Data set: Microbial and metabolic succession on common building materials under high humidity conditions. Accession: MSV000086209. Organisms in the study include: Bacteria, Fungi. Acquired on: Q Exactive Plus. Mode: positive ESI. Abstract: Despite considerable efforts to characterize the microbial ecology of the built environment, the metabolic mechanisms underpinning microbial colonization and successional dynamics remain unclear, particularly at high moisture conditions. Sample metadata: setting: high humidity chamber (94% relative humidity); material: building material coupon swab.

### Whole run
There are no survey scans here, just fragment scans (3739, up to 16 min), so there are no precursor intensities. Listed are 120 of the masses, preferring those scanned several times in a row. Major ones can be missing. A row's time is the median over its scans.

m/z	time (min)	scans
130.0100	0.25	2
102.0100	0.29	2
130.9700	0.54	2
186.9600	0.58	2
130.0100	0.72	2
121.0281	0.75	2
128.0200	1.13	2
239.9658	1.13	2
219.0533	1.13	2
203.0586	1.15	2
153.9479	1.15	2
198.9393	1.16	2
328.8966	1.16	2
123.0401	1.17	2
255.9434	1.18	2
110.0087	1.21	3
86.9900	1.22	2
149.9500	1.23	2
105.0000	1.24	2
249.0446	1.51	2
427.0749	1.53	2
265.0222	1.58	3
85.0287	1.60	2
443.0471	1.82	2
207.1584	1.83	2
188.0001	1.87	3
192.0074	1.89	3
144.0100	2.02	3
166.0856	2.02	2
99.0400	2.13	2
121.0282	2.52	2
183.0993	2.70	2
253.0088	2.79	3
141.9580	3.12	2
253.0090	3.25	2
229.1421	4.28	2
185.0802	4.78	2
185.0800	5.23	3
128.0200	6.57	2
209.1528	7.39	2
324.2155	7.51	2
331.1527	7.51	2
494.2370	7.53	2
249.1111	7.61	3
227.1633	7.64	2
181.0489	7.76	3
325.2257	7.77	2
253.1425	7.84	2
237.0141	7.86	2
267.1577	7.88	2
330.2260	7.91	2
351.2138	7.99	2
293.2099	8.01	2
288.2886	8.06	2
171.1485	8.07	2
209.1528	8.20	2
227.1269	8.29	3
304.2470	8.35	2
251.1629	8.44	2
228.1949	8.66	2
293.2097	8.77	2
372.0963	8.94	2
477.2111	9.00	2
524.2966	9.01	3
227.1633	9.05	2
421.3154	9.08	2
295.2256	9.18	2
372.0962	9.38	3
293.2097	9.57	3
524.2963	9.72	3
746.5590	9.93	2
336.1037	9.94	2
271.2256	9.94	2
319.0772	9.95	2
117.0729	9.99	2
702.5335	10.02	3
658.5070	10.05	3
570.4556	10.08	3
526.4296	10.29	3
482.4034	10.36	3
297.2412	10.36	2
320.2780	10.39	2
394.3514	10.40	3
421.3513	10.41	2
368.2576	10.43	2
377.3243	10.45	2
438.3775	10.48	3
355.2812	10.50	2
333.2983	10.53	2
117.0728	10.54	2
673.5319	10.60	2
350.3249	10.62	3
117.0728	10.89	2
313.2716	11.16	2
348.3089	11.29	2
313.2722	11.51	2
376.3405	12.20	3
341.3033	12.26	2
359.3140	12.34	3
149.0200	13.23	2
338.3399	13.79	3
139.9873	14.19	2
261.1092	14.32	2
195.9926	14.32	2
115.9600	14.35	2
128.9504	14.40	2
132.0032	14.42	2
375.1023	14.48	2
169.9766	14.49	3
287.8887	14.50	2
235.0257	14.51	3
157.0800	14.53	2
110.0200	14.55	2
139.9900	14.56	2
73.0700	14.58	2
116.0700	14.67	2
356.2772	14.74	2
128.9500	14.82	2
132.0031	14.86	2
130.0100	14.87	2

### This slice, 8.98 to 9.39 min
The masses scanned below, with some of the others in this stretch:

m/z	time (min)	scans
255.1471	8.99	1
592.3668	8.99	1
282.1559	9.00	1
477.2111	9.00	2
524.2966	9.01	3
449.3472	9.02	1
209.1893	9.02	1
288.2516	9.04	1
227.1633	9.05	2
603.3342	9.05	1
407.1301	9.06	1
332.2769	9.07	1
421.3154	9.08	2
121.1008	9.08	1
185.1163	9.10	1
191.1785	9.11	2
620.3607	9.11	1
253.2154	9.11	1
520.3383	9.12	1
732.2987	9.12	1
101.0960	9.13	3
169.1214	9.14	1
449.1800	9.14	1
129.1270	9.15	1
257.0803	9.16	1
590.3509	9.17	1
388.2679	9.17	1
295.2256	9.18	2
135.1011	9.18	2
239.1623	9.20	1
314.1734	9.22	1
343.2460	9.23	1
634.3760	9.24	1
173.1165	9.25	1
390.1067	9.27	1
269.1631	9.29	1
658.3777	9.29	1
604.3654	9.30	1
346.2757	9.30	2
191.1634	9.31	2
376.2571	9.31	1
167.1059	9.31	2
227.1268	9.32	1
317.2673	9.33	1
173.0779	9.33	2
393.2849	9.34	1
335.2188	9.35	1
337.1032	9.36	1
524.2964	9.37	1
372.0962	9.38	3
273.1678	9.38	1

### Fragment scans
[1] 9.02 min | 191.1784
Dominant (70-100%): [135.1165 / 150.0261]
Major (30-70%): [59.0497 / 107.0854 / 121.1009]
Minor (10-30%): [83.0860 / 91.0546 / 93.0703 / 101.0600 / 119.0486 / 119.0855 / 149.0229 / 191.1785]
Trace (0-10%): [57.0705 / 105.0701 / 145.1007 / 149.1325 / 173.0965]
Tentative composition C14H23+. A better scan would help confirm this. (p = 0.78).
Assigned peaks: 191.1785: precursor | 149.1325: C11H17+ | 135.1165: C10H15+ | 121.1009: C9H13+ | 119.0855: C9H11+ | 107.0854: C8H11+ | 105.0701: C8H9+ | 93.0703: C7H9+ | 91.0546: C7H7+ | 83.0860: C6H11+ | 57.0705: C4H9+

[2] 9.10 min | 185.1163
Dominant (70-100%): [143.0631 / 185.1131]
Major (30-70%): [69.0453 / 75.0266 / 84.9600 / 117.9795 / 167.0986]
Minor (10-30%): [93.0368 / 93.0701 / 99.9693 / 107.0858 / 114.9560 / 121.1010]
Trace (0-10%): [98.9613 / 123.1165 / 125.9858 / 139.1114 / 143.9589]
Neutral losses: CH2O2 + H2O to 121.1010. Low-mass fragments fit 123.1165 C9H15+, 121.1010 C9H13+, 107.0858 C8H11+, 93.0701 C7H9+.

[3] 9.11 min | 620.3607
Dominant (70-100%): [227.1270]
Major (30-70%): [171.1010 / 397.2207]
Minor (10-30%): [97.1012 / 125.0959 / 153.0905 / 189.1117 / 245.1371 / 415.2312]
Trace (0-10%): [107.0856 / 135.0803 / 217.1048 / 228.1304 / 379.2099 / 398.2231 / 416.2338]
Tentative composition C30H54NO12+.
Assigned peaks: 415.2312: C21H35O8+ | 397.2207: C21H33O7+ | 245.1371: C12H21O5+ | 227.1270: C12H19O4+ | 189.1117: C9H17O4+ | 171.1010: C9H15O3+ | 153.0905: C9H13O2+ | 135.0803: C9H11O+ | 125.0959: C8H13O+ | 107.0856: C8H11+ | 97.1012: C7H13+

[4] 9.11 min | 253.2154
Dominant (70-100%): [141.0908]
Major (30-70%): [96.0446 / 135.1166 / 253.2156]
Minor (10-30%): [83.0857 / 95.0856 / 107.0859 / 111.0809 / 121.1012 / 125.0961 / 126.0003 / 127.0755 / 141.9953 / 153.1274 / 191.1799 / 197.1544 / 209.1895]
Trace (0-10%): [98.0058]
Ion formula C16H29O2+; adduct and structure open. (p = 0.99).
Assigned peaks: 253.2156: precursor | 209.1895: C14H25O+ | 197.1544: C12H21O2+ | 191.1799: C14H23+ | 153.1274: C10H17O+ | 141.0908: C8H13O2+ | 135.1166: C10H15+ | 127.0755: C7H11O2+ | 125.0961: C8H13O+ | 121.1012: C9H13+ | 111.0809: C7H11O+ | 107.0859: C8H11+ | 95.0856: C7H11+ | 83.0857: C6H11+

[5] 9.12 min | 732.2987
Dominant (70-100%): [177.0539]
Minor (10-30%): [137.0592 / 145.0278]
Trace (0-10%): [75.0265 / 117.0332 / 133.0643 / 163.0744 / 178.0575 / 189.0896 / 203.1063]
Tentatively COc1cc(C=CC(=O)OCC(Cc2ccc(O)c(OC)c2)C(COC(=O)C=Cc2ccc(O)c(OC)c2)Cc2ccc(O)c(OC)c2)ccc1O (C40H42O12, [M+NH4]+). (p = 0.65).
Assigned peaks: 203.1063: C13H15O2+ | 177.0539: C10H9O3+ | 145.0278: C9H5O2+ | 137.0592: C8H9O2+ | 117.0332: C8H5O+
Possible structures for C40H42O12 [M+NH4]+ (probability): COc1cc(C=CC(=O)OCC(Cc2ccc(O)c(OC)c2)C(COC(=O)C=Cc2ccc(O)c(OC)c2)Cc2ccc(O)c(OC)c2)ccc1O 65% | COc1ccc(C=CC(=O)OCC(Cc2ccc(O)c(OC)c2)C(COC(=O)C=Cc2ccc(O)c(OC)c2)Cc2ccc(O)c(OC)c2)cc1O 7% | not listed 28%

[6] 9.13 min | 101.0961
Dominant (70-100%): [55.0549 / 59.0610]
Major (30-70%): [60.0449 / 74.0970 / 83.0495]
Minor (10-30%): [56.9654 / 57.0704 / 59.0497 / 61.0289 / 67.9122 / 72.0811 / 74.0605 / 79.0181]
C6H13O+; most likely C6H12O as [M+H]+. No structure assigned. Much of the strong signal is not assigned to this ion.

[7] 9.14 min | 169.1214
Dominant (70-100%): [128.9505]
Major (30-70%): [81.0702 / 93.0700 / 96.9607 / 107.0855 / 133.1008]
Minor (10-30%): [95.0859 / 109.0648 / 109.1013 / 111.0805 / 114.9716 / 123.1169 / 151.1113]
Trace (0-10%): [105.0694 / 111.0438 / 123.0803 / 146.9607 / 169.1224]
C10H17O2+; most likely C10H16O2 as [M+H]+. No structure assigned. (p = 0.96).
Assigned peaks: 169.1224: precursor | 151.1113: C10H15O+ | 133.1008: C10H13+ | 123.1169: C9H15+ | 123.0803: C8H11O+ | 111.0805: C7H11O+ | 111.0438: C6H7O2+ | 109.1013: C8H13+ | 109.0648: C7H9O+ | 107.0855: C8H11+ | 105.0694: C8H9+ | 95.0859: C7H11+ | 93.0700: C7H9+ | 81.0702: C6H9+

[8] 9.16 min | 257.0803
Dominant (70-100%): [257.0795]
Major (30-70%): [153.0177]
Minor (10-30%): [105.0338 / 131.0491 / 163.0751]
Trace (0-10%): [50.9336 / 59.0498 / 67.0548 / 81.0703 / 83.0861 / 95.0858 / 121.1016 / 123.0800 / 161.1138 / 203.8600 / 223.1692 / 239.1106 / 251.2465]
[M+H]+ of C15H12O4, probably Pinocembrin, O=C1CC(c2ccccc2)Oc2cc(O)cc(O)c21. (p = 0.77). Likely class: Flavonoids.
Assigned peaks: 257.0795: precursor | 153.0177: C7H5O4+ | 131.0491: C9H7O+ | 105.0338: C7H5O+ benzoyl | 67.0548: C5H7+ | 59.0498: C3H7O+
Possible structures for C15H12O4 [M+H]+ (probability): Pinocembrin, O=C1CC(c2ccccc2)Oc2cc(O)cc(O)c21 77% | Pinocembrin chalcone, O=C(C=Cc1ccccc1)c1c(O)cc(O)cc1O 6% | not listed 17%

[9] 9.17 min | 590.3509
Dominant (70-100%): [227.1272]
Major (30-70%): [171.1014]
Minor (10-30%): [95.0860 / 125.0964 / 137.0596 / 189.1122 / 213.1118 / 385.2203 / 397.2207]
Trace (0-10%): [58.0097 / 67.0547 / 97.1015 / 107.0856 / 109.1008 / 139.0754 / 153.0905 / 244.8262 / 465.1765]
Tentative composition C29H52NO11+.
Assigned peaks: 397.2207: C21H33O7+ | 385.2203: C20H33O7+ | 227.1272: C12H19O4+ | 213.1118: C11H17O4+ | 189.1122: C9H17O4+ | 171.1014: C9H15O3+ | 153.0905: C9H13O2+ | 139.0754: C8H11O2+ | 137.0596: C8H9O2+ | 125.0964: C8H13O+ | 109.1008: C8H13+ | 107.0856: C8H11+ | 97.1015: C7H13+ | 95.0860: C7H11+ | 67.0547: C5H7+

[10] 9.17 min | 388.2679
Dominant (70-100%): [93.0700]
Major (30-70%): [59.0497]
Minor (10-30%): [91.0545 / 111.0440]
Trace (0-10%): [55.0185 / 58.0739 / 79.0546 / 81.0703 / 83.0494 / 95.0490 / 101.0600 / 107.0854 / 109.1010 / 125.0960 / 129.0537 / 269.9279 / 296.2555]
C20H38NO6+; most likely C20H34O6 as [M+NH4]+. No structure assigned. (p = 0.75).
Assigned peaks: 129.0537: C6H9O3+ | 125.0960: C8H13O+ | 111.0440: C6H7O2+ | 109.1010: C8H13+ | 107.0854: C8H11+ | 101.0600: C5H9O2+ | 95.0490: C6H7O+ | 93.0700: C7H9+ | 91.0545: C7H7+ | 83.0494: C5H7O+ | 81.0703: C6H9+ | 79.0546: C6H7+ | 59.0497: C3H7O+ | 55.0185: C3H3O+

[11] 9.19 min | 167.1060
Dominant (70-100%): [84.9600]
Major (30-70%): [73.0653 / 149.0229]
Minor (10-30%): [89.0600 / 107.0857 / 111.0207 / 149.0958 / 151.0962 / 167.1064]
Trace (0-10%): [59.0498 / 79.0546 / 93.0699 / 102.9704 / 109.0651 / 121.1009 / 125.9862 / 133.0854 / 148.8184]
C10H15O2+; most likely C10H14O2 as [M+H]+. No structure assigned. Much of the strong signal is not assigned to this ion.

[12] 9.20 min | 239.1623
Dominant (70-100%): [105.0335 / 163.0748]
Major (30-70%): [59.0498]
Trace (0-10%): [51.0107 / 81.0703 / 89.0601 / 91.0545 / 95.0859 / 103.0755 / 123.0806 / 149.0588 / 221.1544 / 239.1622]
C14H23O3+; most likely C14H22O3 as [M+H]+. No structure assigned. (p = 0.76).
Assigned peaks: 239.1622: precursor | 221.1544: C14H21O2+ | 123.0806: C8H11O+ | 105.0335: C7H5O+ | 103.0755: C5H11O2+ | 81.0703: C6H9+ | 59.0498: C3H7O+

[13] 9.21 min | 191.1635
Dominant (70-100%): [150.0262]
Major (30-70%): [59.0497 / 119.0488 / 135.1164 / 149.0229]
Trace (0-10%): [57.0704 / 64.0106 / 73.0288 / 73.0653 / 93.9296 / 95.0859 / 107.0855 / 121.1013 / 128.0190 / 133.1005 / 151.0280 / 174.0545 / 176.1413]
Tentative composition C10H23O3+. Much of the strong signal is not assigned to this ion.

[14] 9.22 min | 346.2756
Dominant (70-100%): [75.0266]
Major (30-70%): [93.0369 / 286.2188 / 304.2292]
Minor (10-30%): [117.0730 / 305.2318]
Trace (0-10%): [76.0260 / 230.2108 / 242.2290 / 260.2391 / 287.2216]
Ranked ion formulas (unconfirmed): C19H40NO2S+, score 0.60. If right, neutral C19H39NO2S, [M+H]+. Assuming C19H40NO2S+: fragments: 304.2292 C16H34NO2S+, 286.2188 C16H32NOS+, 230.2108 C13H28NO2+, 117.0730 C6H13S+, 93.0369 C3H9OS+, 75.0266 C3H7S+. Neutral losses: C3H6 to 304.2292.

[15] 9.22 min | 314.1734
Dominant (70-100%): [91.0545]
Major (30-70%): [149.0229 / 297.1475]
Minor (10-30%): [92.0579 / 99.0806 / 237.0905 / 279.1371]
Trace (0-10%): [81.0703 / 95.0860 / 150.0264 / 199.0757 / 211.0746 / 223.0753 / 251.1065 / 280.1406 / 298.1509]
Ion formula C19H24NO3+; adduct and structure open. (p = 0.98).
Assigned peaks: 297.1475: C19H21O3+ | 279.1371: C19H19O2+ | 237.0905: C16H13O2+ | 211.0746: C14H11O2+ | 149.0229: C8H5O3+ | 99.0806: C6H11O+ | 91.0545: C7H7+ | 81.0703: C6H9+

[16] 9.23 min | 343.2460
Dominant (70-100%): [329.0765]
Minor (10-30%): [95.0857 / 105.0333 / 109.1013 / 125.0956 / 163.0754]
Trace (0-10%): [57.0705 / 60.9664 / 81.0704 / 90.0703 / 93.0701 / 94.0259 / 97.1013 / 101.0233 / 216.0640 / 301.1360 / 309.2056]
Tentative composition C19H35O5+. The call may need more than this one scan. Much of the strong signal is not assigned to this ion.

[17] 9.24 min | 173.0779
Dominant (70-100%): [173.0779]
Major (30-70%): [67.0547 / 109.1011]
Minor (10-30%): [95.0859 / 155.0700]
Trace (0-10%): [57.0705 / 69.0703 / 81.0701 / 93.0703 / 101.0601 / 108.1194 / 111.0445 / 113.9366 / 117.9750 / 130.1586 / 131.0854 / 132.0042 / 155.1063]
Tentative composition C6H14NaO4+.

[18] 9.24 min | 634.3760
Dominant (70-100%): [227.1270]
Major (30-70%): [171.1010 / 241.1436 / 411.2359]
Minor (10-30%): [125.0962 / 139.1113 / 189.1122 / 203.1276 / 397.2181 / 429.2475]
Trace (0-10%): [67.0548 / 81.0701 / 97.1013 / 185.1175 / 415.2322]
Tentative composition C31H56NO12+.
Assigned peaks: 429.2475: C22H37O8+ | 415.2322: C21H35O8+ | 411.2359: C22H35O7+ | 241.1436: C13H21O4+ | 227.1270: C12H19O4+ | 203.1276: C10H19O4+ | 189.1122: C9H17O4+ | 185.1175: C10H17O3+ | 171.1010: C9H15O3+ | 139.1113: C9H15O+ | 125.0962: C8H13O+ | 97.1013: C7H13+ | 81.0701: C6H9+ | 67.0548: C5H7+

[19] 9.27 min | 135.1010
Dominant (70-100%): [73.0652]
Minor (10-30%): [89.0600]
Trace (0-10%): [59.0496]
[M+H]+ of C6H14O3, probably 2-(2-Ethoxyethoxy)ethanol, CCOCCOCCO. (p = 0.80). Likely class: Organooxygen compounds.
Assigned peaks: 89.0600: C4H9O2+ | 73.0652: C4H9O+ | 59.0496: C3H7O+
Possible structures for C6H14O3 [M+H]+ (probability): 2-(2-Ethoxyethoxy)ethanol, CCOCCOCCO 80% | not listed 20%

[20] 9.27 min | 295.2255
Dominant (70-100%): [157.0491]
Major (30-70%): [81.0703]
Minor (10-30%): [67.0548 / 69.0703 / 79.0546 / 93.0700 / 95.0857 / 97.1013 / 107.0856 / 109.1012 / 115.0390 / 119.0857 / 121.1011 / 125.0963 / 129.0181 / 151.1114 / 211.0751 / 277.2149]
Tentative composition C18H31O3+. (p = 0.80).
Assigned peaks: 277.2149: C18H29O2+ | 151.1114: C10H15O+ | 125.0963: C8H13O+ | 121.1011: C9H13+ | 119.0857: C9H11+ | 115.0390: C5H7O3+ | 109.1012: C8H13+ | 107.0856: C8H11+ | 97.1013: C7H13+ | 95.0857: C7H11+ | 93.0700: C7H9+ | 81.0703: C6H9+ | 79.0546: C6H7+ | 69.0703: C5H9+ | 67.0548: C5H7+

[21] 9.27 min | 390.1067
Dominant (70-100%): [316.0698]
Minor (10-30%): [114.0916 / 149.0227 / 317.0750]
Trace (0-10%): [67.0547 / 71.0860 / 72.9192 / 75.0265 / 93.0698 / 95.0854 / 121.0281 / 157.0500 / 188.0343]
Tentative composition C21H16N3O5+. This ion alone may not settle the call. (p = 0.76).
Assigned peaks: 316.0698: C18H10N3O3+ | 188.0343: C10H6NO3+ | 149.0227: C8H5O3+

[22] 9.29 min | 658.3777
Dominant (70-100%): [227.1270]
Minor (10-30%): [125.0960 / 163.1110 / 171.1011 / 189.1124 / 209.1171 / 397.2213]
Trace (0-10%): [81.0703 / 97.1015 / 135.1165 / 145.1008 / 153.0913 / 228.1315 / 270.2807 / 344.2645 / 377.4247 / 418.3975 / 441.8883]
C33H56NO12+; most likely C33H52O12 as [M+NH4]+. No structure assigned. (p = 0.74).
Assigned peaks: 397.2213: C21H33O7+ | 227.1270: C12H19O4+ | 209.1171: C12H17O3+ | 189.1124: C9H17O4+ | 171.1011: C9H15O3+ | 163.1110: C11H15O+ | 153.0913: C9H13O2+ | 145.1008: C11H13+ | 135.1165: C10H15+ | 125.0960: C8H13O+ | 97.1015: C7H13+

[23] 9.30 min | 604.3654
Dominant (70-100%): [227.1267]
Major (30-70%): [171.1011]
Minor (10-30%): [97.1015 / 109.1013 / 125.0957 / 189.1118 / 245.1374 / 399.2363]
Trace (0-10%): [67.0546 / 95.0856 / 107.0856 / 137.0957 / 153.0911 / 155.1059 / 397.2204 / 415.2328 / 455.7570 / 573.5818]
Tentative composition C30H54NO11+.
Assigned peaks: 415.2328: C21H35O8+ | 399.2363: C21H35O7+ | 397.2204: C21H33O7+ | 245.1374: C12H21O5+ | 227.1267: C12H19O4+ | 189.1118: C9H17O4+ | 171.1011: C9H15O3+ | 155.1059: C9H15O2+ | 153.0911: C9H13O2+ | 137.0957: C9H13O+ | 125.0957: C8H13O+ | 109.1013: C8H13+ | 107.0856: C8H11+ | 97.1015: C7H13+ | 95.0856: C7H11+ | 67.0546: C5H7+

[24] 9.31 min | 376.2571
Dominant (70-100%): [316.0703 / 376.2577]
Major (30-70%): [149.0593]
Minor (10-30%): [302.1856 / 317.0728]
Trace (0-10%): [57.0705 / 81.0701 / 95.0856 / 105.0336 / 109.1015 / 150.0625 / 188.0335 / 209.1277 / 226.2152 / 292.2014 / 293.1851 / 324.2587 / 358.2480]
Tentative composition C21H34N3O3+. A better scan would help confirm this.

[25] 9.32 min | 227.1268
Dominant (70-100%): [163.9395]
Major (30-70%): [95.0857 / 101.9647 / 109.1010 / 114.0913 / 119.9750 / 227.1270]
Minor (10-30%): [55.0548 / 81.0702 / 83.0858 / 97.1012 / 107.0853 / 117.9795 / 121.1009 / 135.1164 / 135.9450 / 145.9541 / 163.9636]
Tentative composition C12H19O4+. Much of the strong signal is not assigned to this ion.

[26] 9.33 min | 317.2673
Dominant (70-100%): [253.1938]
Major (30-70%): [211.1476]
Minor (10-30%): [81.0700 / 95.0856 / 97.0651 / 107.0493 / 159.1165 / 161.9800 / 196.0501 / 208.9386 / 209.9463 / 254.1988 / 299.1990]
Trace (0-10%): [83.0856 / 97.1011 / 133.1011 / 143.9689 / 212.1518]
Tentative composition C18H37O4+. A better scan would help confirm this. Much of the strong signal is not assigned to this ion.

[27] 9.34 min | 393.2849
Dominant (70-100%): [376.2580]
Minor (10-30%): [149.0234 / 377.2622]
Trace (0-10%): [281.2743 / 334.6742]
Tentative composition C21H37N4O3+. (p = 0.64).
Assigned peaks: 376.2580: C21H34N3O3+ | 149.0234: C8H5O3+
Possible structures for C21H33N3O3 [M+NH4]+ (probability): CC(C)(C)C(=O)Nc1cc(NC(=O)C(C)(C)C)cc(NC(=O)C(C)(C)C)c1 25% | not listed 75%

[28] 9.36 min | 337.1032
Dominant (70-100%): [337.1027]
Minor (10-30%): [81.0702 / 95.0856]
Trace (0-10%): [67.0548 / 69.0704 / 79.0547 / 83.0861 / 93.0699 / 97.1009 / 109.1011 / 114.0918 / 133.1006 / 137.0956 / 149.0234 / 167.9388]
C18H18NaO5+; most likely C18H18O5 as [M+Na]+. No structure assigned. (p = 0.93).
Assigned peaks: 337.1027: precursor | 149.0234: C8H5O3+ | 137.0956: C9H13O+ | 133.1006: C10H13+ | 109.1011: C8H13+ | 97.1009: C7H13+ | 95.0856: C7H11+ | 93.0699: C7H9+ | 83.0861: C6H11+ | 81.0702: C6H9+ | 79.0547: C6H7+ | 69.0704: C5H9+ | 67.0548: C5H7+

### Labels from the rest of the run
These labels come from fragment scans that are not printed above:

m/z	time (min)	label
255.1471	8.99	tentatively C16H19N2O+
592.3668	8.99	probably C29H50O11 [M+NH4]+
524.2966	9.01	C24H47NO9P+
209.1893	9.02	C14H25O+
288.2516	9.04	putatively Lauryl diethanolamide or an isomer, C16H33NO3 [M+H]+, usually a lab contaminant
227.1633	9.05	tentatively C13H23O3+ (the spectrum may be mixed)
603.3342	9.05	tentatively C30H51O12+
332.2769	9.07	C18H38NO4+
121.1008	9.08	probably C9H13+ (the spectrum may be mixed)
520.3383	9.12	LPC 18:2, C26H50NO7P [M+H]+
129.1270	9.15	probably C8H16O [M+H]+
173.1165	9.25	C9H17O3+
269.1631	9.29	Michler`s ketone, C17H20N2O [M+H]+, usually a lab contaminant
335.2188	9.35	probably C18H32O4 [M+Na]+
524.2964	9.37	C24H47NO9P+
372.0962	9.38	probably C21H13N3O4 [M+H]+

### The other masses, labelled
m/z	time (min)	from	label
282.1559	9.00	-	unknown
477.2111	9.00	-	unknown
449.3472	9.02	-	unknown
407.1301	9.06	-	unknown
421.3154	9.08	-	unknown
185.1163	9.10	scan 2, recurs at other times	unknown (perhaps background, or a peak's tail)
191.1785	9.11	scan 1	tentatively C14H23+
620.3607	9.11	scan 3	tentatively C30H54NO12+
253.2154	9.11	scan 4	C16H29O2+
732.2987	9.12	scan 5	tentatively COc1cc(C=CC(=O)OCC(Cc2ccc(O)c(OC)c2)C(COC(=O)C=Cc2ccc(O)c(OC)c2)Cc2ccc(O)c(OC)c2)ccc1O, C40H42O12 [M+NH4]+
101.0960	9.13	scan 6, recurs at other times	probably C6H12O [M+H]+ (the spectrum may be mixed) (perhaps background, or a peak's tail)
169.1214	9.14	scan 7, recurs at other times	probably C10H16O2 [M+H]+ (perhaps background, or a peak's tail)
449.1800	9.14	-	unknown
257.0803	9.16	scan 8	likely Pinocembrin, C15H12O4 [M+H]+
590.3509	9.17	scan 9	tentatively C29H52NO11+
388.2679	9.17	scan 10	probably C20H34O6 [M+NH4]+
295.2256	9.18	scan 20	tentatively C18H31O3+
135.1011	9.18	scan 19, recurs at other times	likely 2-(2-Ethoxyethoxy)ethanol, C6H14O3 [M+H]+, usually a lab contaminant (perhaps background, or a peak's tail)
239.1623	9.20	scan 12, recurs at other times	probably C14H22O3 [M+H]+ (perhaps background, or a peak's tail)
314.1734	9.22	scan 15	C19H24NO3+
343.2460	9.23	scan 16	tentatively C19H35O5+ (the spectrum may be mixed)
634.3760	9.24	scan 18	tentatively C31H56NO12+
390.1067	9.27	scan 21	tentatively C21H16N3O5+
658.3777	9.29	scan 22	probably C33H52O12 [M+NH4]+
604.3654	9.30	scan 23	tentatively C30H54NO11+
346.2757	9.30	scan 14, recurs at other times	unknown (perhaps background, or a peak's tail)
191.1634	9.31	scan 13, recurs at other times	tentatively C10H23O3+ (the spectrum may be mixed) (perhaps background, or a peak's tail)
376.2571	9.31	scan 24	tentatively C21H34N3O3+
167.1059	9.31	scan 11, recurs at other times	probably C10H14O2 [M+H]+ (the spectrum may be mixed) (perhaps background, or a peak's tail)
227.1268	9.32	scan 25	tentatively C12H19O4+ (the spectrum may be mixed)
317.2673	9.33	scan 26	tentatively C18H37O4+ (the spectrum may be mixed)
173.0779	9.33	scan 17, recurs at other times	tentatively C6H14NaO4+ (perhaps background, or a peak's tail)
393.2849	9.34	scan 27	tentatively C21H37N4O3+
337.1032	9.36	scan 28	probably C18H18O5 [M+Na]+
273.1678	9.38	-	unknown